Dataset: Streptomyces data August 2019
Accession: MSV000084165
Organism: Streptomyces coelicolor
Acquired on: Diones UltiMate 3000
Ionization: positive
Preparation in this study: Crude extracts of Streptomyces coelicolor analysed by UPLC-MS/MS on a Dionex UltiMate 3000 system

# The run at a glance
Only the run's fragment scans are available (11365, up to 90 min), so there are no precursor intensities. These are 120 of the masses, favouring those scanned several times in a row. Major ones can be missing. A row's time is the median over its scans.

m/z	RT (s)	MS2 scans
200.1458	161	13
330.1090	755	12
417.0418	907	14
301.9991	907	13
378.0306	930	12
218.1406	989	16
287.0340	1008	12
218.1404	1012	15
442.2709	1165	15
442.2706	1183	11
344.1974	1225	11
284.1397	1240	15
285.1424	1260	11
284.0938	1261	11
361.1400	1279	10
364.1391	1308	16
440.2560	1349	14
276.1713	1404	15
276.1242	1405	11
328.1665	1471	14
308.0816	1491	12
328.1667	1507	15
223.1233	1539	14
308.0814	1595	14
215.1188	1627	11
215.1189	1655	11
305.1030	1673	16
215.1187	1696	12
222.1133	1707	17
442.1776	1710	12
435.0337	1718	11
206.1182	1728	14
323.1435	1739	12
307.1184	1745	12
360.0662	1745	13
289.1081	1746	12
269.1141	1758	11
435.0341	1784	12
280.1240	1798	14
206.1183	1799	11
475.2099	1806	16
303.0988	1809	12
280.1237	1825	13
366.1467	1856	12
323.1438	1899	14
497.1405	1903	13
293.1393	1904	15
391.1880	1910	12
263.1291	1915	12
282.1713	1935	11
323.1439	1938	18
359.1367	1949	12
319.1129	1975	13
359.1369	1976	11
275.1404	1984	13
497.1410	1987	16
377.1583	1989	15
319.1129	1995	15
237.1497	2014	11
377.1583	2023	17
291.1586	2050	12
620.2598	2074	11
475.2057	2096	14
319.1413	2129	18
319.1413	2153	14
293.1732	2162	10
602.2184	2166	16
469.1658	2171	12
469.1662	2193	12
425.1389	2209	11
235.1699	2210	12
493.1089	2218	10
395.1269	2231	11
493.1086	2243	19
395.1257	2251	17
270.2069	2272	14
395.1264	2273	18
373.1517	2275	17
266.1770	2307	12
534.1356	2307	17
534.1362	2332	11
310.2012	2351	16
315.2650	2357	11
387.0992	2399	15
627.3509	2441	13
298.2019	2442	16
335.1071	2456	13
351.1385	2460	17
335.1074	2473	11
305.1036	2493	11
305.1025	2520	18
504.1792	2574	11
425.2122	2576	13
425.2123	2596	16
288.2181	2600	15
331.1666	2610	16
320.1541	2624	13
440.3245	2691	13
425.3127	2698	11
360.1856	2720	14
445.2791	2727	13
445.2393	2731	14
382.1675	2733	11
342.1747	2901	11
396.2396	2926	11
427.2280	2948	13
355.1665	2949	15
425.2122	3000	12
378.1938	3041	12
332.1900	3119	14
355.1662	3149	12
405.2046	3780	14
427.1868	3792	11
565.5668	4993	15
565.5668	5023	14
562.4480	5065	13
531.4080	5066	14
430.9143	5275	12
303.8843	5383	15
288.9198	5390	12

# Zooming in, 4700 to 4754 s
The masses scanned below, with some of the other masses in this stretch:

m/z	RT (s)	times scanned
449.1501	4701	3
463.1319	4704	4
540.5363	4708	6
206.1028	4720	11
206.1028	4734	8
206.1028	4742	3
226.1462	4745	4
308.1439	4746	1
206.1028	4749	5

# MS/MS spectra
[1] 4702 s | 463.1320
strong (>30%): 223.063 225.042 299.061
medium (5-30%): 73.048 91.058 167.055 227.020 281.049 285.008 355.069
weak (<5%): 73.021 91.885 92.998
Reads as siloxane background ion. Estimated probability 0.90.

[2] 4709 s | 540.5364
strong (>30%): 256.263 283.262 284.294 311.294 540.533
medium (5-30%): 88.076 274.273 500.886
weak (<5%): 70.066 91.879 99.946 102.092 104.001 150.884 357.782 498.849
Assigned ions: 311.294 C20H39O2+, 284.294 C18H38NO+, 283.262 C18H35O2+, 274.273 C16H36NO2+, 256.263 C16H34NO+, 88.076 C4H10NO+. The ion is C34H70NO3+. Estimated probability 0.99.

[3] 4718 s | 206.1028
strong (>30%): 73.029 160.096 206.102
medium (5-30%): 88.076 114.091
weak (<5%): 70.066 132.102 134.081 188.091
C8H16NO5+; most likely C8H15NO5 as [M+H]+. No structure assigned. Estimated probability 0.89. Class: Carboxylic acids and derivatives.
Candidates for C8H15NO5 [M+H]+, with the chance of each: 0.12 O=COCCN(CCO)CCOC=O (in silico); 0.88 none of these

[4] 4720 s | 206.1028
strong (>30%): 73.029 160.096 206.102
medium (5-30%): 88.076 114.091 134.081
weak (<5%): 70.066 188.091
Peaks explained: 160.096 C7H14NO3+, 114.091 C6H12NO+, 88.076 C4H10NO+, 73.029 C3H5O2+. C8H16NO5+; most likely C8H15NO5 as [M+H]+. No structure assigned. Estimated probability 0.89. Class: Carboxylic acids and derivatives.
Candidates for C8H15NO5 [M+H]+, with the chance of each: 0.12 O=COCCN(CCO)CCOC=O (in silico); 0.88 none of these

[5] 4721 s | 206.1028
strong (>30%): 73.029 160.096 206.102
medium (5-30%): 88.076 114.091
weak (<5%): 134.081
C8H16NO5+; most likely C8H15NO5 as [M+H]+. No structure assigned. Estimated probability 0.89. Class: Carboxylic acids and derivatives.
Candidates for C8H15NO5 [M+H]+, with the chance of each: 0.12 O=COCCN(CCO)CCOC=O (in silico); 0.88 none of these

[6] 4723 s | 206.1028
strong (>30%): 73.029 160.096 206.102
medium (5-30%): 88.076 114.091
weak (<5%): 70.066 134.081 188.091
C8H16NO5+; most likely C8H15NO5 as [M+H]+. No structure assigned. Estimated probability 0.89. Class: Carboxylic acids and derivatives.
Candidates for C8H15NO5 [M+H]+, with the chance of each: 0.12 O=COCCN(CCO)CCOC=O (in silico); 0.88 none of these

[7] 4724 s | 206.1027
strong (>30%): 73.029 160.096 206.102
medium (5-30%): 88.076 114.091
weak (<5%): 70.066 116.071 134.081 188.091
C8H16NO5+; most likely C8H15NO5 as [M+H]+. No structure assigned. Estimated probability 0.89. Class: Carboxylic acids and derivatives.
Candidates for C8H15NO5 [M+H]+, with the chance of each: 0.12 O=COCCN(CCO)CCOC=O (in silico); 0.88 none of these

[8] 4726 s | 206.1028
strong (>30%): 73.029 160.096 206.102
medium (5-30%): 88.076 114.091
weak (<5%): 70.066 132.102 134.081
C8H16NO5+; most likely C8H15NO5 as [M+H]+. No structure assigned. Estimated probability 0.89. Class: Carboxylic acids and derivatives.
Candidates for C8H15NO5 [M+H]+, with the chance of each: 0.12 O=COCCN(CCO)CCOC=O (in silico); 0.88 none of these

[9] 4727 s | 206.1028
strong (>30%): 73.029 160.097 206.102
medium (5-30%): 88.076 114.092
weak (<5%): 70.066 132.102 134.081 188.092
Fragments: 160.097 C7H14NO3+, 88.076 C4H10NO+, 73.029 C3H5O2+. C8H16NO5+; most likely C8H15NO5 as [M+H]+. No structure assigned. Estimated probability 0.89. Class: Carboxylic acids and derivatives.
Candidates for C8H15NO5 [M+H]+, with the chance of each: 0.12 O=COCCN(CCO)CCOC=O (in silico); 0.88 none of these

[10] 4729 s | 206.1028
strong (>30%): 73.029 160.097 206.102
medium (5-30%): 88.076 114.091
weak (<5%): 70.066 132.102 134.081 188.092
C8H16NO5+; most likely C8H15NO5 as [M+H]+. No structure assigned. Estimated probability 0.89. Class: Carboxylic acids and derivatives.
Candidates for C8H15NO5 [M+H]+, with the chance of each: 0.12 O=COCCN(CCO)CCOC=O (in silico); 0.88 none of these

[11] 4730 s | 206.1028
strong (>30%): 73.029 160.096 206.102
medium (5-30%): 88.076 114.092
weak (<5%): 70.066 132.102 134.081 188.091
C8H16NO5+; most likely C8H15NO5 as [M+H]+. No structure assigned. Estimated probability 0.89. Class: Carboxylic acids and derivatives.
Candidates for C8H15NO5 [M+H]+, with the chance of each: 0.12 O=COCCN(CCO)CCOC=O (in silico); 0.88 none of these

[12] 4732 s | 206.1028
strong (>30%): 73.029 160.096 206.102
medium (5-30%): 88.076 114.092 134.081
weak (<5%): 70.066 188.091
C8H16NO5+; most likely C8H15NO5 as [M+H]+. No structure assigned. Estimated probability 0.89. Class: Carboxylic acids and derivatives.
Candidates for C8H15NO5 [M+H]+, with the chance of each: 0.12 O=COCCN(CCO)CCOC=O (in silico); 0.88 none of these

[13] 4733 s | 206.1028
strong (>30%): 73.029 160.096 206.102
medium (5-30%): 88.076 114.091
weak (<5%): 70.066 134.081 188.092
Fragment formulas: 160.096 C7H14NO3+, 114.091 C6H12NO+, 88.076 C4H10NO+, 73.029 C3H5O2+. C8H16NO5+; most likely C8H15NO5 as [M+H]+. No structure assigned. Estimated probability 0.89. Class: Carboxylic acids and derivatives.
Candidates for C8H15NO5 [M+H]+, with the chance of each: 0.12 O=COCCN(CCO)CCOC=O (in silico); 0.88 none of these

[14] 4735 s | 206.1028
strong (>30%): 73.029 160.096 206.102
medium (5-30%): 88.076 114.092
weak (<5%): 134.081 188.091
Peaks explained: 160.096 C7H14NO3+, 134.081 C5H12NO3+, 114.092 C6H12NO+, 88.076 C4H10NO+, 73.029 C3H5O2+. C8H16NO5+; most likely C8H15NO5 as [M+H]+. No structure assigned. Estimated probability 0.89. Class: Carboxylic acids and derivatives.
Candidates for C8H15NO5 [M+H]+, with the chance of each: 0.12 O=COCCN(CCO)CCOC=O (in silico); 0.88 none of these

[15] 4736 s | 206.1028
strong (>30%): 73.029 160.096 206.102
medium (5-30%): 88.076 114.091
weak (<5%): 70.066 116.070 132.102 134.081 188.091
C8H16NO5+; most likely C8H15NO5 as [M+H]+. No structure assigned. Estimated probability 0.89. Class: Carboxylic acids and derivatives.
Candidates for C8H15NO5 [M+H]+, with the chance of each: 0.12 O=COCCN(CCO)CCOC=O (in silico); 0.88 none of these

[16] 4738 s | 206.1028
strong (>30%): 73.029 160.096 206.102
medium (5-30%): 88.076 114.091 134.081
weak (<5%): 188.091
Peaks explained: 160.096 C7H14NO3+, 114.091 C6H12NO+, 88.076 C4H10NO+, 73.029 C3H5O2+. C8H16NO5+; most likely C8H15NO5 as [M+H]+. No structure assigned. Estimated probability 0.89. Class: Carboxylic acids and derivatives.
Candidates for C8H15NO5 [M+H]+, with the chance of each: 0.12 O=COCCN(CCO)CCOC=O (in silico); 0.88 none of these

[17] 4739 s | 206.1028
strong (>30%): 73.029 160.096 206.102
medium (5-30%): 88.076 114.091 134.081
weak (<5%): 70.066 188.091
C8H16NO5+; most likely C8H15NO5 as [M+H]+. No structure assigned. Estimated probability 0.89. Class: Carboxylic acids and derivatives.
Candidates for C8H15NO5 [M+H]+, with the chance of each: 0.12 O=COCCN(CCO)CCOC=O (in silico); 0.88 none of these

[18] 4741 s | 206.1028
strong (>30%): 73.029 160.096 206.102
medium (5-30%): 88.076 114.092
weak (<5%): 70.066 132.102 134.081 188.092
Assigned product ions: 160.096 C7H14NO3+, 114.092 C6H12NO+, 88.076 C4H10NO+, 73.029 C3H5O2+. C8H16NO5+; most likely C8H15NO5 as [M+H]+. No structure assigned. Estimated probability 0.89. Class: Carboxylic acids and derivatives.
Candidates for C8H15NO5 [M+H]+, with the chance of each: 0.12 O=COCCN(CCO)CCOC=O (in silico); 0.88 none of these

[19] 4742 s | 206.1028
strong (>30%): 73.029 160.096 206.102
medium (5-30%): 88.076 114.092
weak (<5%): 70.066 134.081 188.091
C8H16NO5+; most likely C8H15NO5 as [M+H]+. No structure assigned. Estimated probability 0.89. Class: Carboxylic acids and derivatives.
Candidates for C8H15NO5 [M+H]+, with the chance of each: 0.12 O=COCCN(CCO)CCOC=O (in silico); 0.88 none of these

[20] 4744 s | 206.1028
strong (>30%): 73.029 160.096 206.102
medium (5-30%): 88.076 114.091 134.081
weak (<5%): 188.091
C8H16NO5+; most likely C8H15NO5 as [M+H]+. No structure assigned. Estimated probability 0.89. Class: Carboxylic acids and derivatives.
Candidates for C8H15NO5 [M+H]+, with the chance of each: 0.12 O=COCCN(CCO)CCOC=O (in silico); 0.88 none of these

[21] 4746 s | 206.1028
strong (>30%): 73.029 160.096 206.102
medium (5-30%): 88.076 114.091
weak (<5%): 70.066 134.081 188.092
C8H16NO5+; most likely C8H15NO5 as [M+H]+. No structure assigned. Estimated probability 0.89. Class: Carboxylic acids and derivatives.
Candidates for C8H15NO5 [M+H]+, with the chance of each: 0.12 O=COCCN(CCO)CCOC=O (in silico); 0.88 none of these

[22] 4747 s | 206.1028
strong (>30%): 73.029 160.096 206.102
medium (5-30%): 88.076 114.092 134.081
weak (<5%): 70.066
C8H16NO5+; most likely C8H15NO5 as [M+H]+. No structure assigned. Estimated probability 0.89. Class: Carboxylic acids and derivatives.
Candidates for C8H15NO5 [M+H]+, with the chance of each: 0.12 O=COCCN(CCO)CCOC=O (in silico); 0.88 none of these

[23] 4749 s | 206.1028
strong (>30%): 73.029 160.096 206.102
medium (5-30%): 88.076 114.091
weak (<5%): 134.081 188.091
C8H16NO5+; most likely C8H15NO5 as [M+H]+. No structure assigned. Estimated probability 0.89. Class: Carboxylic acids and derivatives.
Candidates for C8H15NO5 [M+H]+, with the chance of each: 0.12 O=COCCN(CCO)CCOC=O (in silico); 0.88 none of these

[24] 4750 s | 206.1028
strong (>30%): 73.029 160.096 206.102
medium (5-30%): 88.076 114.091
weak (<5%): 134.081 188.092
C8H16NO5+; most likely C8H15NO5 as [M+H]+. No structure assigned. Estimated probability 0.89. Class: Carboxylic acids and derivatives.
Candidates for C8H15NO5 [M+H]+, with the chance of each: 0.12 O=COCCN(CCO)CCOC=O (in silico); 0.88 none of these

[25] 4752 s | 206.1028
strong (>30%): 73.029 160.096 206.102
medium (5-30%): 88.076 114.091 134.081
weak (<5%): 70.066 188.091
C8H16NO5+; most likely C8H15NO5 as [M+H]+. No structure assigned. Estimated probability 0.89. Class: Carboxylic acids and derivatives.
Candidates for C8H15NO5 [M+H]+, with the chance of each: 0.12 O=COCCN(CCO)CCOC=O (in silico); 0.88 none of these

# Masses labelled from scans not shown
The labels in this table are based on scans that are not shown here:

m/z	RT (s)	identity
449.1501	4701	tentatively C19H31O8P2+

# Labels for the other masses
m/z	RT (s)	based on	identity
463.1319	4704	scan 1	probably a siloxane background ion
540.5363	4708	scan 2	C34H70NO3+
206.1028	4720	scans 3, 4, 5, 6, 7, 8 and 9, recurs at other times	probably C8H15NO5 [M+H]+ (perhaps background, or a peak's tail)
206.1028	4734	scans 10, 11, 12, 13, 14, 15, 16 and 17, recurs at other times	probably C8H15NO5 [M+H]+ (perhaps background, or a peak's tail)
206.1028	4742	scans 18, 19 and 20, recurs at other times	probably C8H15NO5 [M+H]+ (perhaps background, or a peak's tail)
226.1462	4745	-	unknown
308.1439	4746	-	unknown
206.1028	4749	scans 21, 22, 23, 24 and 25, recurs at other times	probably C8H15NO5 [M+H]+ (perhaps background, or a peak's tail)